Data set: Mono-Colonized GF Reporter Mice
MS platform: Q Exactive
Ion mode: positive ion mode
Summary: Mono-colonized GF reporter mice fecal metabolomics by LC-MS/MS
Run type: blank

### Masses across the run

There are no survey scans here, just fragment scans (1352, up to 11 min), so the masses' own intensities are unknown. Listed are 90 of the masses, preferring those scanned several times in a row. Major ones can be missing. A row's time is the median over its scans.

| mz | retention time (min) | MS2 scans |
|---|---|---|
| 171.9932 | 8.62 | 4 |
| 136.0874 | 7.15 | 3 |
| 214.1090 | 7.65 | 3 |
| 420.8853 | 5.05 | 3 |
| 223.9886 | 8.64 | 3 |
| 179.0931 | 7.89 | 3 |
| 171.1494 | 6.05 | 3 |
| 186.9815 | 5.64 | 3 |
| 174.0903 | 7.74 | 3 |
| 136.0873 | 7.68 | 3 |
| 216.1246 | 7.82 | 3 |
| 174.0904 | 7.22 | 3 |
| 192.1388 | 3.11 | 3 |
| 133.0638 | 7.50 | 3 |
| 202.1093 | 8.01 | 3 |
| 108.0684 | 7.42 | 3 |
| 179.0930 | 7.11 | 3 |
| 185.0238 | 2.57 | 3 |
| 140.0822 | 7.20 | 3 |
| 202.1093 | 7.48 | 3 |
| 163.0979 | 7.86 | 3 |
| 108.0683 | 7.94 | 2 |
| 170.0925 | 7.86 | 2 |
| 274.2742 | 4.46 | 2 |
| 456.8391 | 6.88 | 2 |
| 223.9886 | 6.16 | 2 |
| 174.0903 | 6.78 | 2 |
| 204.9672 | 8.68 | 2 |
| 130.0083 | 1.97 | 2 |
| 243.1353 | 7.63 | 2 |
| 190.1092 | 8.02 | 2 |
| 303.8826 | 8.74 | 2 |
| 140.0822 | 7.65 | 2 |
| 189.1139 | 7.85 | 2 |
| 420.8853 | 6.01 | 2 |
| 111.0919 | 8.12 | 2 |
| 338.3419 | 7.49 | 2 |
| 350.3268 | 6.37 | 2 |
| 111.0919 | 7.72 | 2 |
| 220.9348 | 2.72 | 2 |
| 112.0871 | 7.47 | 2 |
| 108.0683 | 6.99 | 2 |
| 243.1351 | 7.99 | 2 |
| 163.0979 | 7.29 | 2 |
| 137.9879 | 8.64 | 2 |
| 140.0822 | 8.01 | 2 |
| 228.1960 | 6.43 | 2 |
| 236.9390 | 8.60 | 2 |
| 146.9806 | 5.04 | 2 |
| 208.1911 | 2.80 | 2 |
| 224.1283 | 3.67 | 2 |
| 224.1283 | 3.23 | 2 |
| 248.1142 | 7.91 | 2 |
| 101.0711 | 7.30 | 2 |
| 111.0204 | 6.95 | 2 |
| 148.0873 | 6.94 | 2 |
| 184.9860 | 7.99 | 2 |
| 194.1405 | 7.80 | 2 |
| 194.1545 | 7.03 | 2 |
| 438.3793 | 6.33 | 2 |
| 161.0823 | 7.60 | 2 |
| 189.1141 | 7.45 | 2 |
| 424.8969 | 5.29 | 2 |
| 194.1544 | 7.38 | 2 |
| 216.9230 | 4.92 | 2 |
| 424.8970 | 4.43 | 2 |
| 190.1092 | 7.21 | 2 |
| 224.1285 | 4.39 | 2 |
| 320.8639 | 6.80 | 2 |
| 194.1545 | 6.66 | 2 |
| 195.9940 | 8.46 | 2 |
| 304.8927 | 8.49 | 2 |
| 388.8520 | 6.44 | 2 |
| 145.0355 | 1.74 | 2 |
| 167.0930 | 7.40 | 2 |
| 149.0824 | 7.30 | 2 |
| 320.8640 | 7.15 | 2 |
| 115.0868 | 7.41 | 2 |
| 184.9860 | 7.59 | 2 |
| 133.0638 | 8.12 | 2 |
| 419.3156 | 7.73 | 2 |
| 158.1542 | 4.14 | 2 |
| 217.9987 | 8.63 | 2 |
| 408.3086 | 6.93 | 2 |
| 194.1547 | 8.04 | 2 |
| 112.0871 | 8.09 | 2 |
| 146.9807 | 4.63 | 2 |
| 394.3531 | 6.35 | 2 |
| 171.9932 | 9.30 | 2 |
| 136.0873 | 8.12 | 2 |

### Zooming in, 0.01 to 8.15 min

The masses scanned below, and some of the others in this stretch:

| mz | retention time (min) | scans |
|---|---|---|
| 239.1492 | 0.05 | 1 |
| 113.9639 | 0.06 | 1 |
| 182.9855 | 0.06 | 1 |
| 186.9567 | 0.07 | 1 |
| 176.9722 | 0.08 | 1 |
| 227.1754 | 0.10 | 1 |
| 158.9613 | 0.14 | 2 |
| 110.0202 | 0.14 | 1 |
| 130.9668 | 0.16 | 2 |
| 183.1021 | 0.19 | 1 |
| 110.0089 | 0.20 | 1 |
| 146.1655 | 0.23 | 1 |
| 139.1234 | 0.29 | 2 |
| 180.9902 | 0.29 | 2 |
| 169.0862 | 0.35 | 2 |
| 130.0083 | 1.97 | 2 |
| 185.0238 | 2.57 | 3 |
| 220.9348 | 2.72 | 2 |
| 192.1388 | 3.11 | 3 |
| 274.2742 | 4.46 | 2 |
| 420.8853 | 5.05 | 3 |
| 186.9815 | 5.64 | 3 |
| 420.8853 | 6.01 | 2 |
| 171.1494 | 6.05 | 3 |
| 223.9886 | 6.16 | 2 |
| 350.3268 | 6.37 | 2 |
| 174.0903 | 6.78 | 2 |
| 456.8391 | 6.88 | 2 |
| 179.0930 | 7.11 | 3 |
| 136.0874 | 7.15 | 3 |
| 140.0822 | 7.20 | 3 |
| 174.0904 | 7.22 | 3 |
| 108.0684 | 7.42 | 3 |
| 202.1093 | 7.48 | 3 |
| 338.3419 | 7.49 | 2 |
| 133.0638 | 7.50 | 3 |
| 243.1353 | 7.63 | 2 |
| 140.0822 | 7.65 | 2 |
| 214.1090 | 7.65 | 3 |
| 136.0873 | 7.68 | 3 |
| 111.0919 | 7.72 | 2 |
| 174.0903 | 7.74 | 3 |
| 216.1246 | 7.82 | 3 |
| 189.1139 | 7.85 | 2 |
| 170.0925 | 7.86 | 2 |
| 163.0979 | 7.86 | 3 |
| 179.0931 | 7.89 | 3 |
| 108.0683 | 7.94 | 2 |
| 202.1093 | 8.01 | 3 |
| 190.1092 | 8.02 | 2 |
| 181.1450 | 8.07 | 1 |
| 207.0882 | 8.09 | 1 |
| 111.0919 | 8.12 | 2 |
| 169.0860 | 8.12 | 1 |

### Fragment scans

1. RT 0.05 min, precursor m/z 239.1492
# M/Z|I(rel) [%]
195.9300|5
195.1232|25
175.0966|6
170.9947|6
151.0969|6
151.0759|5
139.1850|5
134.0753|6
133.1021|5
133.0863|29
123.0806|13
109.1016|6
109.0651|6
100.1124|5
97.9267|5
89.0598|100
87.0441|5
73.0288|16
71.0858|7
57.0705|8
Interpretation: Ion C10H23O6+, likely [M+H]+ of C10H22O6; structure open. A better scan would help confirm this.
Possible structures for C10H22O6 [M+H]+ (probability):
- pentaethylene glycol, OCCOCCOCCOCCOCCO (40%)
- none of these (60%)
Annotated peaks:
- 195.1232 C8H19O5+ loss of C2H4O
- 175.0966 C8H15O4+
- 151.0969 C6H15O4+ loss of C4H8O2
- 151.0759 C9H11O2+
- 133.0863 C6H13O3+
- 123.0806 C8H11O+
- 109.1016 C8H13+
- 109.0651 C7H9O+
- 89.0598 C4H9O2+
- 87.0441 C4H7O2+
- 73.0288 C3H5O2+
- 71.0858 C5H11+
- 57.0705 C4H9+

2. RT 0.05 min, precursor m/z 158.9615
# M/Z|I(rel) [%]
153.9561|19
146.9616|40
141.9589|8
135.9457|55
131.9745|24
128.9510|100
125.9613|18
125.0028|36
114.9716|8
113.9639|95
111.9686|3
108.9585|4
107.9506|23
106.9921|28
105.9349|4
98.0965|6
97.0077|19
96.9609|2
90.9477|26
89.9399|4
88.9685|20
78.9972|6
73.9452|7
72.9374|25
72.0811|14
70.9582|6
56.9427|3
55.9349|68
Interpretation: Likely salt cluster ion.

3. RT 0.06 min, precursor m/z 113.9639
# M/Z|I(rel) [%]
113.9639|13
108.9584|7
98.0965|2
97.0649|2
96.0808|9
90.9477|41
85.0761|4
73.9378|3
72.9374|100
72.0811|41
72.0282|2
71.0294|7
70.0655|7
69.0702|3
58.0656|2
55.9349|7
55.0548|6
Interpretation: Probably not a sample metabolite as such: iron adduct ion, FeC2H4NO+. A better scan would help confirm this.

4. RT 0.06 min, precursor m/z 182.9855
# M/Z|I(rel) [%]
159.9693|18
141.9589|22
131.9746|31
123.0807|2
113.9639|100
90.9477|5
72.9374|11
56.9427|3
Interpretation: Likely inorganic or metal-containing ion.

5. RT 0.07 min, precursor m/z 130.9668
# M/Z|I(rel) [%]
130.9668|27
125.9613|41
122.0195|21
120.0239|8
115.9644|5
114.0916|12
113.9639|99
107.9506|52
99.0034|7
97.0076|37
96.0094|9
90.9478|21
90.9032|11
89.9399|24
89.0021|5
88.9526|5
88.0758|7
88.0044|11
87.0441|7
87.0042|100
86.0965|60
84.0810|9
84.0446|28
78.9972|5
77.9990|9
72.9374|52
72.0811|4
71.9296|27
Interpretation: Probably not a sample metabolite as such: iron adduct ion, FeC2H5NO2+. A better scan would help confirm this.

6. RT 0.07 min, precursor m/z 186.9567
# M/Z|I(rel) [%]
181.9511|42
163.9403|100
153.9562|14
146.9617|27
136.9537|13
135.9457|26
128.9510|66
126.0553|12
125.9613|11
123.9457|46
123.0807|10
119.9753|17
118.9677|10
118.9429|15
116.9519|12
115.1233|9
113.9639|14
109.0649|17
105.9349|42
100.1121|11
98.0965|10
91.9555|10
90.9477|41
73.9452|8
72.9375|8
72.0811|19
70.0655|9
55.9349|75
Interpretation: Likely inorganic or metal-containing ion.

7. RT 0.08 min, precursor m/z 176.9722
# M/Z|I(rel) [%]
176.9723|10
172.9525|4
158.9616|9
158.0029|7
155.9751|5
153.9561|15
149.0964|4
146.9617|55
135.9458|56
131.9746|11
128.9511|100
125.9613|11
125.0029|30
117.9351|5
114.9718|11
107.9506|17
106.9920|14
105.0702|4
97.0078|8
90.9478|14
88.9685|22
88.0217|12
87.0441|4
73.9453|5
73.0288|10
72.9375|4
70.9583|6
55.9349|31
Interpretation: Likely inorganic or metal-containing ion.

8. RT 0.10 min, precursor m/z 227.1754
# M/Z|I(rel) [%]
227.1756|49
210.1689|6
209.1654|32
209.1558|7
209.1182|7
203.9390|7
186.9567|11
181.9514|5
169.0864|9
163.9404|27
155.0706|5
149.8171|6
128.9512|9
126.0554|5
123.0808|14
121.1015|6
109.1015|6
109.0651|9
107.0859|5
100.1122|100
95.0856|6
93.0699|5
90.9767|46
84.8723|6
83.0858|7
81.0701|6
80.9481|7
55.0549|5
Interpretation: Best ion formula, uncertain: C12H23N2O2+.
Possible structures for C12H22N2O2 [M+H]+ (probability):
- 1,8-diazacyclotetradecane-2,7-dione, O=C1CCCCC(=O)NCCCCCCN1 (23%)
- none of these (77%)
Annotated peaks:
- 227.1756 C12H23N2O2+ (precursor)
- 209.1654 C12H21N2O+ loss of H2O
- 126.0554 C6H8NO2+
- 123.0808 C8H11O+
- 121.1015 C9H13+
- 109.1015 C8H13+
- 109.0651 C7H9O+
- 107.0859 C8H11+
- 100.1122 C6H14N+
- 95.0856 C7H11+
- 93.0699 C7H9+
- 83.0858 C6H11+
- 81.0701 C6H9+
- 55.0549 C4H7+

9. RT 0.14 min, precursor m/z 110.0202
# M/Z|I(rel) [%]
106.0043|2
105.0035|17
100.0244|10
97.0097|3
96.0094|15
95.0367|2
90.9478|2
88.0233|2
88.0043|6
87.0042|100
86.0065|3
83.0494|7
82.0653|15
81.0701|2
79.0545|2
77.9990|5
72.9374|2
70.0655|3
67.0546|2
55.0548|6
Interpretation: Likely inorganic or metal-containing ion.

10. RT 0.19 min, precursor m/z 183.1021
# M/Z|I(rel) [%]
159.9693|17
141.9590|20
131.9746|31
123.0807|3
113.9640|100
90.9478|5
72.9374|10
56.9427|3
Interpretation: Likely inorganic or metal-containing ion.

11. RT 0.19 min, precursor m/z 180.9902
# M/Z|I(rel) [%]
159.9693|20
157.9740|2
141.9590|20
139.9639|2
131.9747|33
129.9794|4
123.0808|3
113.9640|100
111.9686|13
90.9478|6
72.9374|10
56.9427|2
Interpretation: Likely inorganic or metal-containing ion.

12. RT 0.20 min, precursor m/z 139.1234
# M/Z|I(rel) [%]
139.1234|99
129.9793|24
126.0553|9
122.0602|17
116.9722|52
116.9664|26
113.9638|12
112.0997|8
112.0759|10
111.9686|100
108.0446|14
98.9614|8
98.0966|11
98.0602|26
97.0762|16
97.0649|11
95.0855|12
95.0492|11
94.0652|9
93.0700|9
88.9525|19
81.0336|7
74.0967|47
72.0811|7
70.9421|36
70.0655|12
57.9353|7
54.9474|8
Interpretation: Best ion formula, uncertain: C8H15N2+. This spectrum alone may not be enough to confirm it. Some main peaks are unassigned, so the spectrum may be mixed.

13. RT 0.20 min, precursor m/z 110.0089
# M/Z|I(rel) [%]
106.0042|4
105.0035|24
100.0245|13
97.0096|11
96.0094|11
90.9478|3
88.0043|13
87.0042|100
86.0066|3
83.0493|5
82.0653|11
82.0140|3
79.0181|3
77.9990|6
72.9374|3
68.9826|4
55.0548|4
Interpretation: Probably not a sample metabolite as such: magnesium adduct ion, MgC3H4NO2+.

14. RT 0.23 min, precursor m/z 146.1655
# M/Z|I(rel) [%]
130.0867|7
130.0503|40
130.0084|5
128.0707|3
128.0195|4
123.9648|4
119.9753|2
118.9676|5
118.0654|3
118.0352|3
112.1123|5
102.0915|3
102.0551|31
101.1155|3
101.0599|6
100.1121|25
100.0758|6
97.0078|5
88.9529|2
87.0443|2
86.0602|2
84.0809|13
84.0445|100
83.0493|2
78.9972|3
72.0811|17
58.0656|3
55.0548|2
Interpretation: The ion is C7H20N3+. Some main peaks are unassigned, so the spectrum may be mixed.

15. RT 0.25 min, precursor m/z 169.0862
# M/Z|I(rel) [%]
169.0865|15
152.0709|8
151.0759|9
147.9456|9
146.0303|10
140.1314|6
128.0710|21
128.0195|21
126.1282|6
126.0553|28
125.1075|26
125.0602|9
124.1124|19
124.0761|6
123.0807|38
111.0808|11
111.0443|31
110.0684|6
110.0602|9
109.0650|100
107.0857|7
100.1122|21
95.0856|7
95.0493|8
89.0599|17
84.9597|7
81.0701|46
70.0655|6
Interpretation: Ion C9H13O3+, likely [M+H]+ of C9H12O3; structure open.
Possible structures for C9H12O3 [M+H]+ (probability):
- 3-methyl-2-(3-oxobutyl)-2H-furan-5-one, CC(=O)CCC1OC(=O)C=C1C (13%)
- 3,5-dimethyl-5-(2-oxopropyl)furan-2-one, CC(=O)CC1(C)C=C(C)C(=O)O1 (5%)
- CC(=O)CCC1=C(C)COC1=O (in silico) (4%)
- none of these (78%)
Annotated peaks:
- 169.0865 C9H13O3+ (precursor)
- 151.0759 C9H11O2+ loss of H2O
- 125.0602 C7H9O2+ loss of C2H4O
- 123.0807 C8H11O+ loss of CH2O2
- 111.0808 C7H11O+ loss of C2H2O2
- 111.0443 C6H7O2+ loss of C3H6O
- 109.0650 C7H9O+ loss of C2H4O2
- 107.0857 C8H11+ loss of CH2O3
- 95.0856 C7H11+ loss of C2H2O3
- 95.0493 C6H7O+ loss of C3H6O2
- 89.0599 C4H9O2+ loss of C5H4O
- 81.0701 C6H9+ loss of C3H4O3

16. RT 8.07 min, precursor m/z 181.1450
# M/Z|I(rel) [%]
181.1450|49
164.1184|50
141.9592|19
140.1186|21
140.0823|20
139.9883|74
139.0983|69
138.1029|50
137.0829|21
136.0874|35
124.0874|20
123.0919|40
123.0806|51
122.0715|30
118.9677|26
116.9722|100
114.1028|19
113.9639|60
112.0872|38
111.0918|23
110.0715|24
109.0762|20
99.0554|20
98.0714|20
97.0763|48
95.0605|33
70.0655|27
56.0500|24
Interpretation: The ion is C9H17N4+. This ion alone may not settle the call.
Annotated peaks:
- 181.1450 C9H17N4+ (precursor)
- 164.1184 C9H14N3+ loss of NH3
- 140.1186 C7H14N3+ loss of C2H3N
- 139.0983 C6H11N4+ loss of C3H6
- 138.1029 C7H12N3+ loss of C2H5N
- 137.0829 C6H9N4+ loss of C3H8
- 136.0874 C7H10N3+ loss of C2H7N
- 124.0874 C6H10N3+ loss of C3H7N
- 123.0919 C7H11N2+ loss of C2H6N2
- 122.0715 C6H8N3+ loss of C3H9N
- 114.1028 C5H12N3+ loss of C4H5N
- 112.0872 C5H10N3+ loss of C4H7N
- 111.0918 C6H11N2+ loss of C3H6N2
- 110.0715 C5H8N3+ loss of C4H9N
- 109.0762 C6H9N2+ loss of C3H8N2
- 98.0714 C4H8N3+ loss of C5H9N
- 97.0763 C5H9N2+ loss of C4H8N2
- 95.0605 C5H7N2+ loss of C4H10N2
- 70.0655 C4H8N+
- 56.0500 C3H6N+

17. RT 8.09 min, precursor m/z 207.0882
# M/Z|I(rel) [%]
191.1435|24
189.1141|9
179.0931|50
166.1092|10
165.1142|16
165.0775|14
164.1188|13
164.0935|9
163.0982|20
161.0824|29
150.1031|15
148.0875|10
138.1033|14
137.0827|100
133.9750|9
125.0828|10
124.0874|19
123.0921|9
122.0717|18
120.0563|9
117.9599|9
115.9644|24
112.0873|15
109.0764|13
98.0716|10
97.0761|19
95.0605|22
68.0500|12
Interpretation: Best ion formula, uncertain: C9H11N4O2+. A better scan would help confirm this.
Annotated peaks:
- 179.0931 C8H11N4O+ loss of CO
- 165.0775 C7H9N4O+ loss of C2H2O
- 163.0982 C8H11N4+ loss of CO2
- 161.0824 C8H9N4+ loss of CH2O2
- 148.0875 C8H10N3+ loss of CHNO2
- 137.0827 C6H9N4+ loss of C3H2O2
- 125.0828 C5H9N4+ loss of C4H2O2
- 124.0874 C6H10N3+ loss of C3HNO2
- 123.0921 C7H11N2+ loss of C2N2O2
- 122.0717 C6H8N3+ loss of C3H3NO2
- 120.0563 C6H6N3+ loss of C3H5NO2
- 109.0764 C6H9N2+ loss of C3H2N2O2
- 98.0716 C4H8N3+
- 97.0761 C5H9N2+
- 95.0605 C5H7N2+
- 68.0500 C4H6N+

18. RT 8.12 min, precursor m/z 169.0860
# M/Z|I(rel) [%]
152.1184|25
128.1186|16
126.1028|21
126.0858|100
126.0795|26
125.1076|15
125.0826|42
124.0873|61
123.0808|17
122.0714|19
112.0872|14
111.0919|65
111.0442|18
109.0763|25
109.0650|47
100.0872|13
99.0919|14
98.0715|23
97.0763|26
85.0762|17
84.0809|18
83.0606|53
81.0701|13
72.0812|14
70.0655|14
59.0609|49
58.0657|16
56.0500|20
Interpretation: Precursor loses HNCO to 126.0795, CH2O2 to 123.0808, C2H4O2 to 109.0650. Fragments with one fitting formula: 123.0808 C8H11O+, 122.0714 C6H8N3+, 112.0872 C5H10N3+, 111.0919 C6H11N2+, 111.0442 C6H7O2+, 109.0763 C6H9N2+, 109.0650 C7H9O+, 100.0872 C4H10N3+, 99.0919 C5H11N2+, 98.0715 C4H8N3+, 97.0763 C5H9N2+, 81.0701 C6H9+, 59.0609 C2H7N2+, 58.0657 C3H8N+.

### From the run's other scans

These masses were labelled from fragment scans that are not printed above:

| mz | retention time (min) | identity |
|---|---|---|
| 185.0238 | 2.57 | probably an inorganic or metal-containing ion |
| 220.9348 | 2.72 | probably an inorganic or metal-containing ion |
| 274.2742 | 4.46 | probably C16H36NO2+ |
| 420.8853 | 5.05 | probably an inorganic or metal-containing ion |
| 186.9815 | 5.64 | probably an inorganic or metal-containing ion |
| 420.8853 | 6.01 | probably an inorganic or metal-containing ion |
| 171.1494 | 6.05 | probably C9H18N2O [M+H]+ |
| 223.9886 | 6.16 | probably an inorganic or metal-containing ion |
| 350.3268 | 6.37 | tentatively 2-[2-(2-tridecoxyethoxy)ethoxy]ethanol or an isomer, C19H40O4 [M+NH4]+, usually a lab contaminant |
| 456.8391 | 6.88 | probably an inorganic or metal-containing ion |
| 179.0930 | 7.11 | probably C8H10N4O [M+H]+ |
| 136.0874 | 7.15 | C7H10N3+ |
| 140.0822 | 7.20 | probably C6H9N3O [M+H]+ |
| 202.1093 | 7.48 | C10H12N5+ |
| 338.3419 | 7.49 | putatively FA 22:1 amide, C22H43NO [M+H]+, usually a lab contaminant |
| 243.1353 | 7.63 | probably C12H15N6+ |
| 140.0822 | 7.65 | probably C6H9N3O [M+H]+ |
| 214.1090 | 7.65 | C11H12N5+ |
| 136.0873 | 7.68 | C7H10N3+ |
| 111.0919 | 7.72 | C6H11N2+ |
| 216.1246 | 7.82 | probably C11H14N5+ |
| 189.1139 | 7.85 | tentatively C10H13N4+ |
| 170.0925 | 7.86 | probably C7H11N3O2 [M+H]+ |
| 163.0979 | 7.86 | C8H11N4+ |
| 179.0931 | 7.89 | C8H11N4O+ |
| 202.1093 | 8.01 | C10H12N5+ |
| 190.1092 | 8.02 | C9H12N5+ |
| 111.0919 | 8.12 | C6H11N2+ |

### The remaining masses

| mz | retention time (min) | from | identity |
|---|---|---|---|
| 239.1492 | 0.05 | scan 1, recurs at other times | probably C10H22O6 [M+H]+ (perhaps background, or a peak's tail) |
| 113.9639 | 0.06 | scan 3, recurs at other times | probably an iron adduct ion (perhaps background, or a peak's tail) |
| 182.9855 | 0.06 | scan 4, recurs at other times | probably an inorganic or metal-containing ion (perhaps background, or a peak's tail) |
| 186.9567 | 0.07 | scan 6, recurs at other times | probably an inorganic or metal-containing ion (perhaps background, or a peak's tail) |
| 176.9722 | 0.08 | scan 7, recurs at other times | probably an inorganic or metal-containing ion (perhaps background, or a peak's tail) |
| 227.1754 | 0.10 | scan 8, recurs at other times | tentatively C12H23N2O2+ (perhaps background, or a peak's tail) |
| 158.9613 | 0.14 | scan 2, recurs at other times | probably a salt cluster ion (perhaps background, or a peak's tail) |
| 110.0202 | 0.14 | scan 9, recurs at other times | probably an inorganic or metal-containing ion (perhaps background, or a peak's tail) |
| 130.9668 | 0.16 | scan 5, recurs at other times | probably an iron adduct ion (perhaps background, or a peak's tail) |
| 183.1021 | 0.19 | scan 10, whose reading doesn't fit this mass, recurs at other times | unassigned (perhaps background, or a peak's tail) |
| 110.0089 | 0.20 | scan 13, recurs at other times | probably a magnesium adduct ion (perhaps background, or a peak's tail) |
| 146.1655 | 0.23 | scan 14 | probably C7H20N3+ (the spectrum may be mixed) |
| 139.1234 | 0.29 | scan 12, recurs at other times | tentatively C8H15N2+ (the spectrum may be mixed) (perhaps background, or a peak's tail) |
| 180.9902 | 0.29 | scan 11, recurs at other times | probably an inorganic or metal-containing ion (perhaps background, or a peak's tail) |
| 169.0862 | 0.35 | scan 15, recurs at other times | probably C9H12O3 [M+H]+ (perhaps background, or a peak's tail) |
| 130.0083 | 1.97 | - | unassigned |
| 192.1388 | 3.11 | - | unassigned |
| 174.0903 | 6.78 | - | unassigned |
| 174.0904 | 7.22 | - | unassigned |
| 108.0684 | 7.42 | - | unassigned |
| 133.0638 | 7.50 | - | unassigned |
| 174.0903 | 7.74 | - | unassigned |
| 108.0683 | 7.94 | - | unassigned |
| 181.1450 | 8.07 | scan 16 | probably C9H17N4+ |
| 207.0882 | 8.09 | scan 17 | tentatively C9H11N4O2+ |
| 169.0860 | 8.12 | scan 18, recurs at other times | unassigned (perhaps background, or a peak's tail) |